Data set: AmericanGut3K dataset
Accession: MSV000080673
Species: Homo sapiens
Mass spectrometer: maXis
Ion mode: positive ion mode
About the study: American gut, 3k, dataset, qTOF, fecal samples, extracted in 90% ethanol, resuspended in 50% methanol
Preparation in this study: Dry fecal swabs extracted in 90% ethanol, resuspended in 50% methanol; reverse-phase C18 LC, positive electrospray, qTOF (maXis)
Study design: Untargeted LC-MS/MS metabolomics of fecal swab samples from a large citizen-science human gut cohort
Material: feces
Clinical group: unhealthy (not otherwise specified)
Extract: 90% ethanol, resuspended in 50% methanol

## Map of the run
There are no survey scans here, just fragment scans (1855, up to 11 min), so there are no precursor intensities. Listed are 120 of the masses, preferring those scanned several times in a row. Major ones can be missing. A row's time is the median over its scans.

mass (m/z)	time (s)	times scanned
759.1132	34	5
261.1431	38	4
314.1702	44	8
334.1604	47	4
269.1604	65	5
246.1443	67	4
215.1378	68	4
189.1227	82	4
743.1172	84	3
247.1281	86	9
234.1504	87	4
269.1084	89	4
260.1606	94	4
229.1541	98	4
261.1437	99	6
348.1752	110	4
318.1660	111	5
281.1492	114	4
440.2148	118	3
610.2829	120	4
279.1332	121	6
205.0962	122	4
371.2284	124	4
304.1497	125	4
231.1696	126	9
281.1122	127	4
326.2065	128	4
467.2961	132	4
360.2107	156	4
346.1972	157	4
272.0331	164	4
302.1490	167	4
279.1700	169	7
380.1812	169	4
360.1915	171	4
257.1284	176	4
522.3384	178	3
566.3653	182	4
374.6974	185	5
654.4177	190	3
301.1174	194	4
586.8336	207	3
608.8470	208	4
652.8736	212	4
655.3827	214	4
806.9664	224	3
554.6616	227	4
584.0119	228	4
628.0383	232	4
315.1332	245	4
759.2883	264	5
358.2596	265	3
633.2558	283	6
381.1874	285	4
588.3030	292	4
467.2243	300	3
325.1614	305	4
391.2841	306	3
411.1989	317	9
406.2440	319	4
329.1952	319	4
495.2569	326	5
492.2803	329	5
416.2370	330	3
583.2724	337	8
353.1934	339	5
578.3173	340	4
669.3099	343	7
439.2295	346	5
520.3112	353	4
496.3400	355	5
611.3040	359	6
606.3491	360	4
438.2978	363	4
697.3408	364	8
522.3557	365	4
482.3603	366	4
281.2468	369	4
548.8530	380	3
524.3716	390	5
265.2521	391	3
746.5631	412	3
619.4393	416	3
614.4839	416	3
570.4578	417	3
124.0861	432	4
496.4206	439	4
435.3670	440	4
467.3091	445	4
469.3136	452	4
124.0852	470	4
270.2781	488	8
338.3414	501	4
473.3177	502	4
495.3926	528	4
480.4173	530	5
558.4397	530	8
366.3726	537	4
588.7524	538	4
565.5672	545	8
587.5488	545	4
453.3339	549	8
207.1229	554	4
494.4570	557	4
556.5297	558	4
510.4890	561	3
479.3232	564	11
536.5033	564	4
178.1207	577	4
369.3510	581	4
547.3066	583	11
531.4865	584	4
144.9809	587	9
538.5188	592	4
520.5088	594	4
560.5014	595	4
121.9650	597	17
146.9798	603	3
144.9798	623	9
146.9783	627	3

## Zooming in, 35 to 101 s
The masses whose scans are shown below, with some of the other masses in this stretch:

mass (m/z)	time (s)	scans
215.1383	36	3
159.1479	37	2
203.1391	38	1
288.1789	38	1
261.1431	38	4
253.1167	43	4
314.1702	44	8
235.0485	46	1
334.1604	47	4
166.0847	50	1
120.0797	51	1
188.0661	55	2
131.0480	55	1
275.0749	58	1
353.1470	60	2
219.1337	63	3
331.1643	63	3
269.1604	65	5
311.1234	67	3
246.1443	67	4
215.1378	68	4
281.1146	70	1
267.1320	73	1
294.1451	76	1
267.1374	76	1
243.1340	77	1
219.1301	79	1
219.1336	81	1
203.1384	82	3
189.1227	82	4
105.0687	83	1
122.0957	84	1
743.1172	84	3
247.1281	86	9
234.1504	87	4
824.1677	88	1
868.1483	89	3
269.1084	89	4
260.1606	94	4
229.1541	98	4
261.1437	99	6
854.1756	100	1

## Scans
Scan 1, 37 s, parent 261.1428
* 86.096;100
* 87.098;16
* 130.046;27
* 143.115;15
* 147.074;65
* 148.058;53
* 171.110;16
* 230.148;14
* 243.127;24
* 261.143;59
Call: Tentative composition C11H21N2O5+. A better scan would help confirm this.

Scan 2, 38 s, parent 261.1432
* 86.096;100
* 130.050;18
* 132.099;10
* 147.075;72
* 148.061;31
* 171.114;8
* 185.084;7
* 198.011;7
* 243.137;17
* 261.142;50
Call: Ion C11H21N2O5+, likely [M+H]+ of C11H20N2O5; structure open. A better scan would help confirm this.
Peak formulas, by exact mass: 261.142: C11H21N2O5+ (precursor); 148.061: C8H8N2O+•; 147.075: C5H11N2O3+; 130.050: C5H8NO3+; 86.096: C5H12N+

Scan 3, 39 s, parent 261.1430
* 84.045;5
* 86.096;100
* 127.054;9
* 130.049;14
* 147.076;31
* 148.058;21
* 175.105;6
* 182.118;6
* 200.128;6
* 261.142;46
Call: [M+H]+ of C11H20N2O5; a weak lead is Leu-Glu, CC(C)CC(N)C(=O)NC(CCC(=O)O)C(=O)O or something close to it. Class: Carboxylic acids and derivatives.
Peak formulas, by exact mass: 261.142: C11H21N2O5+ (precursor); 200.128: C10H18NO3+ loss of CH3NO2; 147.076: C5H11N2O3+; 130.049: C5H8NO3+; 127.054: C10H7+; 86.096: C5H12N+

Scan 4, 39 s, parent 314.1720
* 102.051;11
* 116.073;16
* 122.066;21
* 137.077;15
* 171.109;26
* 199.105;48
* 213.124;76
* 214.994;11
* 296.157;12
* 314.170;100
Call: Tentative composition C14H24N3O5+. A better scan would help confirm this.

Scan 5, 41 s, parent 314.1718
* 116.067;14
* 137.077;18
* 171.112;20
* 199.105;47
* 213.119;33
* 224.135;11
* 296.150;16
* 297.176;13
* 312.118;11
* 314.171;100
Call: Tentative composition C14H24N3O5+. A better scan would help confirm this.

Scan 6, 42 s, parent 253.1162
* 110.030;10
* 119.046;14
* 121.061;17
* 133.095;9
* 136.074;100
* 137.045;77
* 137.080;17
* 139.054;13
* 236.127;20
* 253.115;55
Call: Candidate ion formulas, none certain: C10H18N2NaO4+, score 0.12.

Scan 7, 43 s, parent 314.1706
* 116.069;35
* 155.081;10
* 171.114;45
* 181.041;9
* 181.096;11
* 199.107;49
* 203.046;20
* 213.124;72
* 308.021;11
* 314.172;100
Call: Tentative composition C14H24N3O5+.
Peak formulas, by exact mass: 314.172: C14H24N3O5+ (precursor); 213.124: C10H17N2O3+; 199.107: C9H15N2O3+; 181.096: C9H13N2O2+; 155.081: C7H11N2O2+
Chance of each structure for C14H23N3O5 [M+H]+: Thr-Pro-Pro, CC(O)C(N)C(=O)N1CCCC1C(=O)N1CCCC1C(=O)O: 0.38; Pro-Thr-Pro, CC(O)C(NC(=O)C1CCCN1)C(=O)N1CCCC1C(=O)O: 0.07; not listed: 0.55

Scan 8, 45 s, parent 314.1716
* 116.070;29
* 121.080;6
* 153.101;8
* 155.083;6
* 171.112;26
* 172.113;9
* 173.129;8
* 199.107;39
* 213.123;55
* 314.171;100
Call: Ion C14H24N3O5+, likely [M+H]+ of C14H23N3O5; structure open.
Peak formulas, by exact mass: 314.171: C14H24N3O5+ (precursor); 213.123: C10H17N2O3+; 199.107: C9H15N2O3+; 171.112: C8H15N2O2+; 153.101: C8H13N2O+; 116.070: C5H10NO2+
Chance of each structure for C14H23N3O5 [M+H]+: Thr-Pro-Pro, CC(O)C(N)C(=O)N1CCCC1C(=O)N1CCCC1C(=O)O: 0.38; Pro-Thr-Pro, CC(O)C(NC(=O)C1CCCN1)C(=O)N1CCCC1C(=O)O: 0.12; NC(CCO)C(=O)N1CCCC1C(=O)N1CCCC1C(=O)O (in silico): 0.05; not listed: 0.45

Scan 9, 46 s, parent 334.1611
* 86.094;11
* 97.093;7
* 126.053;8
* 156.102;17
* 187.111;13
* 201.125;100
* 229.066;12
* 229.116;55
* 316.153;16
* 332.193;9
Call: Tentative composition C13H24N3O7+.
Peak formulas, by exact mass: 229.116: C10H17N2O4+; 201.125: C12H15N3+•; 187.111: C11H13N3+•; 156.102: C8H14NO2+
Chance of each structure for C13H23N3O7 [M+H]+: Asp-Leu-Ser, CC(C)CC(NC(=O)C(N)CC(=O)O)C(=O)NC(CO)C(=O)O: 0.19; Asp-Ile-Ser, CCC(C)C(NC(=O)C(N)CC(=O)O)C(=O)NC(CO)C(=O)O: 0.10; not listed: 0.71

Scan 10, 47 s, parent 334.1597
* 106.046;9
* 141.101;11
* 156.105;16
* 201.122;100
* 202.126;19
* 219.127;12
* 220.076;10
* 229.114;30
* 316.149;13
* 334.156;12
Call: Ion C13H24N3O7+, likely [M+H]+ of C13H23N3O7; structure open. A better scan would help confirm this.
Peak formulas, by exact mass: 334.156: C13H24N3O7+ (precursor); 316.149: C13H22N3O6+ loss of H2O; 201.122: C9H17N2O3+; 141.101: C7H13N2O+
Chance of each structure for C13H23N3O7 [M+H]+: Ile-Asp-Ser, CCC(C)C(N)C(=O)NC(CC(=O)O)C(=O)NC(CO)C(=O)O: 0.14; Leu-Asp-Ser, CC(C)CC(N)C(=O)NC(CC(=O)O)C(=O)NC(CO)C(=O)O: 0.08; Asp-Ile-Ser, CCC(C)C(NC(=O)C(N)CC(=O)O)C(=O)NC(CO)C(=O)O: 0.06; Asp-Leu-Ser, CC(C)CC(NC(=O)C(N)CC(=O)O)C(=O)NC(CO)C(=O)O: 0.06; not listed: 0.66

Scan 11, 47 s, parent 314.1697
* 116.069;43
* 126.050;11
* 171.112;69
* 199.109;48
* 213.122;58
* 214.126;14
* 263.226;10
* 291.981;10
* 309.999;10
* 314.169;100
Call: Ion C14H24N3O5+, likely [M+H]+ of C14H23N3O5; structure open. A better scan would help confirm this.
Peak formulas, by exact mass: 314.169: C14H24N3O5+ (precursor); 213.122: C10H17N2O3+; 199.109: C12H13N3+•; 171.112: C8H15N2O2+
Chance of each structure for C14H23N3O5 [M+H]+: Thr-Pro-Pro, CC(O)C(N)C(=O)N1CCCC1C(=O)N1CCCC1C(=O)O: 0.28; Pro-Thr-Pro, CC(O)C(NC(=O)C1CCCN1)C(=O)N1CCCC1C(=O)O: 0.09; NC(CCO)C(=O)N1CCCC1C(=O)N1CCCC1C(=O)O (in silico): 0.03; not listed: 0.60

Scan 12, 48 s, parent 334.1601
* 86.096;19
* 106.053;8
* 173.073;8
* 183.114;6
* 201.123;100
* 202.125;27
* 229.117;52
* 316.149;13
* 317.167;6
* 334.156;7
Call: Ion C13H24N3O7+, likely [M+H]+ of C13H23N3O7; structure open.
Peak formulas, by exact mass: 334.156: C13H24N3O7+ (precursor); 316.149: C13H22N3O6+ loss of H2O; 229.117: C10H17N2O4+; 201.123: C9H17N2O3+; 86.096: C5H12N+
Chance of each structure for C13H23N3O7 [M+H]+: Ile-Asp-Ser, CCC(C)C(N)C(=O)NC(CC(=O)O)C(=O)NC(CO)C(=O)O: 0.19; Leu-Asp-Ser, CC(C)CC(N)C(=O)NC(CC(=O)O)C(=O)NC(CO)C(=O)O: 0.11; Asp-Ile-Ser, CCC(C)C(NC(=O)C(N)CC(=O)O)C(=O)NC(CO)C(=O)O: 0.09; Asp-Leu-Ser, CC(C)CC(NC(=O)C(N)CC(=O)O)C(=O)NC(CO)C(=O)O: 0.09; not listed: 0.52

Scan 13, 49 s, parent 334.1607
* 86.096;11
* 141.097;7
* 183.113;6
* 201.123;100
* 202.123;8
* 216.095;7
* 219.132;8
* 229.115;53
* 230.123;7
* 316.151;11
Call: Ion C13H24N3O7+, likely [M+H]+ of C13H23N3O7; structure open. A better scan would help confirm this.
Peak formulas, by exact mass: 219.132: C9H19N2O4+; 201.123: C9H17N2O3+; 86.096: C5H12N+
Chance of each structure for C13H23N3O7 [M+H]+: Ile-Asp-Ser, CCC(C)C(N)C(=O)NC(CC(=O)O)C(=O)NC(CO)C(=O)O: 0.14; Leu-Asp-Ser, CC(C)CC(N)C(=O)NC(CC(=O)O)C(=O)NC(CO)C(=O)O: 0.08; Asp-Ile-Ser, CCC(C)C(NC(=O)C(N)CC(=O)O)C(=O)NC(CO)C(=O)O: 0.06; Asp-Leu-Ser, CC(C)CC(NC(=O)C(N)CC(=O)O)C(=O)NC(CO)C(=O)O: 0.06; not listed: 0.66

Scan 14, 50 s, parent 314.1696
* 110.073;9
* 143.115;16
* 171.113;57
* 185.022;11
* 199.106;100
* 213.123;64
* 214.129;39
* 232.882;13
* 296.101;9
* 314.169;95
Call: Ion C14H24N3O5+, likely [M+H]+ of C14H23N3O5; structure open. A better scan would help confirm this.
Peak formulas, by exact mass: 314.169: C14H24N3O5+ (precursor); 213.123: C10H17N2O3+; 199.106: C9H15N2O3+; 171.113: C8H15N2O2+
Chance of each structure for C14H23N3O5 [M+H]+: Thr-Pro-Pro, CC(O)C(N)C(=O)N1CCCC1C(=O)N1CCCC1C(=O)O: 0.28; Pro-Thr-Pro, CC(O)C(NC(=O)C1CCCN1)C(=O)N1CCCC1C(=O)O: 0.09; NC(CCO)C(=O)N1CCCC1C(=O)N1CCCC1C(=O)O (in silico): 0.03; not listed: 0.60

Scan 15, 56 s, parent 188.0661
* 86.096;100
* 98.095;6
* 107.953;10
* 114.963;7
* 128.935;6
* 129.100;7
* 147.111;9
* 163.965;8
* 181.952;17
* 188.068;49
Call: Tentative composition C6H10N3O4+. A better scan would help confirm this. Some main peaks are unassigned, so the spectrum may be mixed.

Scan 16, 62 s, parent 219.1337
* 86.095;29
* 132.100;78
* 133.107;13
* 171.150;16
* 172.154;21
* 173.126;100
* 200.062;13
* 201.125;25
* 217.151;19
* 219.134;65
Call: Composition C9H19N2O4+; not identified further. A better scan would help confirm this.

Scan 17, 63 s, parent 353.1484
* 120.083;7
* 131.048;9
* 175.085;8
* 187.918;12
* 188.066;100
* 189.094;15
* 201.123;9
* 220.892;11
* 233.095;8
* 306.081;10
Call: Tentative composition C20H21N2O4+. A better scan would help confirm this. Some main peaks are unassigned, so the spectrum may be mixed.

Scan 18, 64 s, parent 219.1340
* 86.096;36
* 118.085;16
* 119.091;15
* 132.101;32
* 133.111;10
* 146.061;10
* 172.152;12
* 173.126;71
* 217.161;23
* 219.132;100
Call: Ion C9H19N2O4+, likely [M+H]+ of C9H18N2O4; structure open.

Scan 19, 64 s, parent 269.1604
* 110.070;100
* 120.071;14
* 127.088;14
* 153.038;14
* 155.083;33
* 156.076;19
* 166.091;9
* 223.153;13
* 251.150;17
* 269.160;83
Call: Ion C12H21N4O3+, likely [M+H]+ of C12H20N4O3; structure open. Class: Carboxylic acids and derivatives.
Peak formulas, by exact mass: 269.160: C12H21N4O3+ (precursor); 251.150: C12H19N4O2+ loss of H2O; 223.153: C11H19N4O+ loss of CH2O2; 156.076: C6H10N3O2+; 110.070: C5H8N3+
Chance of each structure for C12H20N4O3 [M+H]+: Histidinyl-Isoleucine, CCC(C)C(NC(=O)C(N)Cc1c[nH]cn1)C(=O)O: 0.18; Histidinyl-Leucine, CC(C)CC(NC(=O)C(N)Cc1c[nH]cn1)C(=O)O: 0.07; not listed: 0.75

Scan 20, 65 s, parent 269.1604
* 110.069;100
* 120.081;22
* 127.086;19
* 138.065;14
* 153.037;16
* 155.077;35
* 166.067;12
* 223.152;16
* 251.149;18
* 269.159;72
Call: Tentative composition C12H21N4O3+. A better scan would help confirm this.

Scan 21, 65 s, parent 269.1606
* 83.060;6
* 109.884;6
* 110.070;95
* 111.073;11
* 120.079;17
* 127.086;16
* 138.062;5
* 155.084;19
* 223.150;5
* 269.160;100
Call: Tentative composition C12H21N4O3+. A better scan would help confirm this.

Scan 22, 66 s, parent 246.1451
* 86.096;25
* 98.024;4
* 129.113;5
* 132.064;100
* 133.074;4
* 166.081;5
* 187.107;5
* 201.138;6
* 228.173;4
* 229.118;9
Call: Tentative composition C10H20N3O4+. Class: Carboxylic acids and derivatives.
Peak formulas, by exact mass: 229.118: C10H17N2O4+ loss of NH3; 187.107: C8H15N2O3+ loss of C2H5NO; 166.081: C4H12N3O4+ loss of C6H8; 132.064: C5H10NO3+; 86.096: C5H12N+

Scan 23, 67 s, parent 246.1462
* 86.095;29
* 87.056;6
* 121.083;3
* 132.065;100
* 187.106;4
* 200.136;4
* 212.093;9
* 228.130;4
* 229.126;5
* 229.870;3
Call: Tentative composition C10H20N3O4+. A better scan would help confirm this.
Peak formulas, by exact mass: 132.065: C5H10NO3+; 86.095: C5H12N+

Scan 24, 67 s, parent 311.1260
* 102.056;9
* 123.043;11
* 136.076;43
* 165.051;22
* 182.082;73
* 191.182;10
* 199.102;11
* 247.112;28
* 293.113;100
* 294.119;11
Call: Losses from the precursor: H2O to 293.113, C5H7NO3 to 182.082.

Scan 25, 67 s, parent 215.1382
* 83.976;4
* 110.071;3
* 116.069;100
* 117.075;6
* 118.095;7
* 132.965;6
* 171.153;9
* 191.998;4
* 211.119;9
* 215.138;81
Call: Composition C10H19N2O3+; not identified further. A better scan would help confirm this. Some main peaks are unassigned, so the spectrum may be mixed.

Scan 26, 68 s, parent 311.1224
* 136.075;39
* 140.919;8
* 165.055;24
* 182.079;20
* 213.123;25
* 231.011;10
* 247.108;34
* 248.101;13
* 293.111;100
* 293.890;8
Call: Ion C14H19N2O6+, likely [M+H]+ of C14H18N2O6; structure open. Class: Carboxylic acids and derivatives.
Peak formulas, by exact mass: 293.111: C14H17N2O5+ loss of H2O; 213.123: C10H17N2O3+ loss of C4H2O3; 136.075: C8H10NO+
Chance of each structure for C14H18N2O6 [M+H]+: alpha-Glutamyl-Tyrosine, NC(CCC(=O)O)C(=O)NC(Cc1ccc(O)cc1)C(=O)O: 0.20; not listed: 0.80

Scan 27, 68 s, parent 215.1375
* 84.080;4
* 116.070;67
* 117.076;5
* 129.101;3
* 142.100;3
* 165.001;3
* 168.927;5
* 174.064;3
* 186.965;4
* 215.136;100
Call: Ion C10H19N2O3+, likely [M+H]+ of C10H18N2O3; structure open. Class: Carboxylic acids and derivatives. A better scan would help confirm this.
Peak formulas, by exact mass: 215.136: C10H19N2O3+ (precursor); 129.101: C6H13N2O+ loss of C4H6O2; 116.070: C5H10NO2+ loss of C5H9NO; 84.080: C5H10N+

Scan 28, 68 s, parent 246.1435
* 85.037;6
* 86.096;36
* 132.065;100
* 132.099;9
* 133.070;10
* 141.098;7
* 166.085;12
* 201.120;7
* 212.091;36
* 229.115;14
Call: Tentative composition C10H20N3O4+. A better scan would help confirm this.
Peak formulas, by exact mass: 166.085: C9H12NO2+; 132.065: C5H10NO3+; 86.096: C5H12N+

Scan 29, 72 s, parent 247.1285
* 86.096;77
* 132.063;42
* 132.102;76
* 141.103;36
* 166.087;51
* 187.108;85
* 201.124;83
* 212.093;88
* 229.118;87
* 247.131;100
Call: Losses from the precursor: H2O to 229.118, C2H4O2 to 187.108. Low-mass fragments fit 132.102 C6H14NO2+, 86.096 C5H12N+. Possible markers: 86.096 (leucine or isoleucine immonium).

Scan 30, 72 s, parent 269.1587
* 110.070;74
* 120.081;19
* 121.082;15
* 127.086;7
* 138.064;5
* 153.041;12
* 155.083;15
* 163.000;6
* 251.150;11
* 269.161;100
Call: Ion C12H21N4O3+, likely [M+H]+ of C12H20N4O3; structure open. Class: Carboxylic acids and derivatives. A better scan would help confirm this.
Peak formulas, by exact mass: 269.161: C12H21N4O3+ (precursor); 251.150: C12H19N4O2+ loss of H2O; 153.041: C5H5N4O2+; 127.086: C6H11N2O+; 120.081: C8H10N+; 110.070: C5H8N3+
Chance of each structure for C12H20N4O3 [M+H]+: Histidinyl-Leucine, CC(C)CC(NC(=O)C(N)Cc1c[nH]cn1)C(=O)O: 0.16; Histidinyl-Isoleucine, CCC(C)C(NC(=O)C(N)Cc1c[nH]cn1)C(=O)O: 0.11; not listed: 0.73

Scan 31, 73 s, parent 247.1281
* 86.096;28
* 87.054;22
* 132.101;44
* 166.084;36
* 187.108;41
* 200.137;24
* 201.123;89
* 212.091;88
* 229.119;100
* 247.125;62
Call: Losses from the precursor: CH2O2 to 201.123. Low-mass fragments fit 87.054 C3H7N2O+, 86.096 C5H12N+. Possible markers: 86.096 (leucine or isoleucine immonium).

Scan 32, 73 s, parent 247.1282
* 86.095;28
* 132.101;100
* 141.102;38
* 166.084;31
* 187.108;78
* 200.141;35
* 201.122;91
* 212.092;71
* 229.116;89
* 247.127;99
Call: Ion C10H19N2O5+, likely [M+H]+ of C10H18N2O5; structure open. Class: Carboxylic acids and derivatives. A better scan would help confirm this.
Peak formulas, by exact mass: 247.127: C10H19N2O5+ (precursor); 229.116: C10H17N2O4+ loss of H2O; 201.122: C9H17N2O3+ loss of CH2O2; 141.102: C7H13N2O+; 132.101: C6H14NO2+
Chance of each structure for C10H18N2O5 [M+H]+: 2-amino-5-[[(1S)-1-carboxybutyl]amino]-5-oxopentanoic acid, CCCC(NC(=O)CCC(N)C(=O)O)C(=O)O: 0.29; gamma-glutamylvaline, CC(C)C(NC(=O)CCC(N)C(=O)O)C(=O)O: 0.24; not listed: 0.47

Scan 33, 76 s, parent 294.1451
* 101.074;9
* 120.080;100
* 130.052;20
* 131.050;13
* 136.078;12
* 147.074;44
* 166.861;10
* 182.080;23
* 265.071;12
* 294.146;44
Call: [M+H]+ of C14H19N3O4; a weak lead is Phe-Gln, NC(=O)CCC(NC(=O)C(N)Cc1ccccc1)C(=O)O or something close to it. Class: Carboxylic acids and derivatives.
Peak formulas, by exact mass: 294.146: C14H20N3O4+ (precursor); 182.080: C9H12NO3+; 130.052: C8H6N2+•; 120.080: C8H10N+
Chance of each structure for C14H19N3O4 [M+H]+: Phe-Gln, NC(=O)CCC(NC(=O)C(N)Cc1ccccc1)C(=O)O: 0.43; not listed: 0.57

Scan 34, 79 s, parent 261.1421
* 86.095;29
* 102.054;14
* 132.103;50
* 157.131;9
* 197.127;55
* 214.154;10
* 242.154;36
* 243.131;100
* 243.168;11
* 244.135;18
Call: Losses from the precursor: H2O to 243.131. Low-mass fragments fit 102.054 C4H8NO2+, 86.095 C5H12N+. Possible markers: 86.095 (leucine or isoleucine immonium).

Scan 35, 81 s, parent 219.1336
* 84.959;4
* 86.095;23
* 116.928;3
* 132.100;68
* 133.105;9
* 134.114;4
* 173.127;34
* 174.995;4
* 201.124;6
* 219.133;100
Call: Composition C9H19N2O4+; not identified further. A better scan would help confirm this.

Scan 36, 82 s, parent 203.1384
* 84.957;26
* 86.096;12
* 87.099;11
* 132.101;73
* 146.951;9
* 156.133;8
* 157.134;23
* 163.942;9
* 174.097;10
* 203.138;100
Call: [M+H]+ of C9H18N2O3; a weak lead is Ala-Leu, CC(C)CC(NC(=O)C(C)N)C(=O)O or something close to it.

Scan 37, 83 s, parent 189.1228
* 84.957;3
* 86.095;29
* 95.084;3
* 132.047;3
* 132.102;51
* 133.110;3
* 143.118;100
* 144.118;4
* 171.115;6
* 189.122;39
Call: Ion C8H17N2O3+, likely [M+H]+ of C8H16N2O3; structure open. Class: Carboxylic acids and derivatives.
Peak formulas, by exact mass: 189.122: C8H17N2O3+ (precursor); 143.118: C7H15N2O+ loss of CH2O2; 132.102: C6H14NO2+ loss of C2H3NO; 86.095: C5H12N+
Chance of each structure for C8H16N2O3 [M+H]+: Gly-Ile, CCC(C)C(NC(=O)CN)C(=O)O: 0.17; not listed: 0.83

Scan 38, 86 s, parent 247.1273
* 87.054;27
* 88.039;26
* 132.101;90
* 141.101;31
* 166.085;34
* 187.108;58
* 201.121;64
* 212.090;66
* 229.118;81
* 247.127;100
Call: C10H18N2O5, [M+H]+: aspartylleucine or an isomer (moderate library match). CC(C)CC(NC(=O)C(N)CC(=O)O)C(=O)O. Belongs to Organic acids and derivatives / Carboxylic acids and derivatives.
Peak formulas, by exact mass: 247.127: C10H19N2O5+ (precursor); 229.118: C10H17N2O4+ loss of H2O; 212.090: C10H14NO4+ loss of H2O + NH3; 166.085: C9H12NO2+; 141.101: C7H13N2O+; 132.101: C6H14NO2+; 88.039: C3H6NO2+; 87.054: C3H7N2O+

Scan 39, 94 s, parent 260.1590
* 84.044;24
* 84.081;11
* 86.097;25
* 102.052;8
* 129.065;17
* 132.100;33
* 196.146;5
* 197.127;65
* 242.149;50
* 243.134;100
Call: Ion C11H22N3O4+, likely [M+H]+ of C11H21N3O4; structure open. Class: Carboxylic acids and derivatives.
Peak formulas, by exact mass: 243.134: C11H19N2O4+ loss of NH3; 242.149: C11H20N3O3+ loss of H2O; 197.127: C10H17N2O2+ loss of CH5NO2; 129.065: C5H9N2O2+; 86.097: C5H12N+; 84.081: C5H10N+; 84.044: C4H6NO+

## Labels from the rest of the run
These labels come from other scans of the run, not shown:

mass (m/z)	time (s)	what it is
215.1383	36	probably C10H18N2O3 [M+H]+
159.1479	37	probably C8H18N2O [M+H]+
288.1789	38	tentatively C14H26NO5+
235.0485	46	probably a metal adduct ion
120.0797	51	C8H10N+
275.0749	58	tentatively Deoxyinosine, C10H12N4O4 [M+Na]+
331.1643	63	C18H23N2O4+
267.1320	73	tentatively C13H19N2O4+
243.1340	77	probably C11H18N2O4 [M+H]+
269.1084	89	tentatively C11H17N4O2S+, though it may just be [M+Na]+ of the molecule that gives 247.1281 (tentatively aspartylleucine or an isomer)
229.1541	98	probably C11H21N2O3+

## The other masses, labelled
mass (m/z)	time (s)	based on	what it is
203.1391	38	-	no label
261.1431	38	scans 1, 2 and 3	tentatively Leu-Glu or an isomer, C11H20N2O5 [M+H]+
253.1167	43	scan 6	no label
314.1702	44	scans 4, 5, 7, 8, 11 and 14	probably C14H23N3O5 [M+H]+
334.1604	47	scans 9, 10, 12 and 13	probably C13H23N3O7 [M+H]+
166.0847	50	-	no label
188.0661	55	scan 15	tentatively C6H10N3O4+ (the spectrum may be mixed)
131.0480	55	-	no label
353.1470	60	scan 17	tentatively C20H21N2O4+ (the spectrum may be mixed)
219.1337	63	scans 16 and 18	probably C9H18N2O4 [M+H]+
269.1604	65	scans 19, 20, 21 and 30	probably C12H20N4O3 [M+H]+
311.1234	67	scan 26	probably C14H18N2O6 [M+H]+
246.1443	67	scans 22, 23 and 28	tentatively C10H20N3O4+
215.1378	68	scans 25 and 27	probably C10H18N2O3 [M+H]+
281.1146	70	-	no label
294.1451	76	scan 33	tentatively Phe-Gln or an isomer, C14H19N3O4 [M+H]+
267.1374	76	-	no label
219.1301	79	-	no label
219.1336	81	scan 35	probably C9H19N2O4+
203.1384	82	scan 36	tentatively Ala-Leu or an isomer, C9H18N2O3 [M+H]+
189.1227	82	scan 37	probably C8H16N2O3 [M+H]+
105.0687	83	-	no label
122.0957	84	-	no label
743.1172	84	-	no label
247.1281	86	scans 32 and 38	tentatively aspartylleucine or an isomer, C10H18N2O5 [M+H]+
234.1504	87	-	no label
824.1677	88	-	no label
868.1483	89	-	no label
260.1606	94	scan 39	probably C11H21N3O4 [M+H]+
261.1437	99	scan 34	no label
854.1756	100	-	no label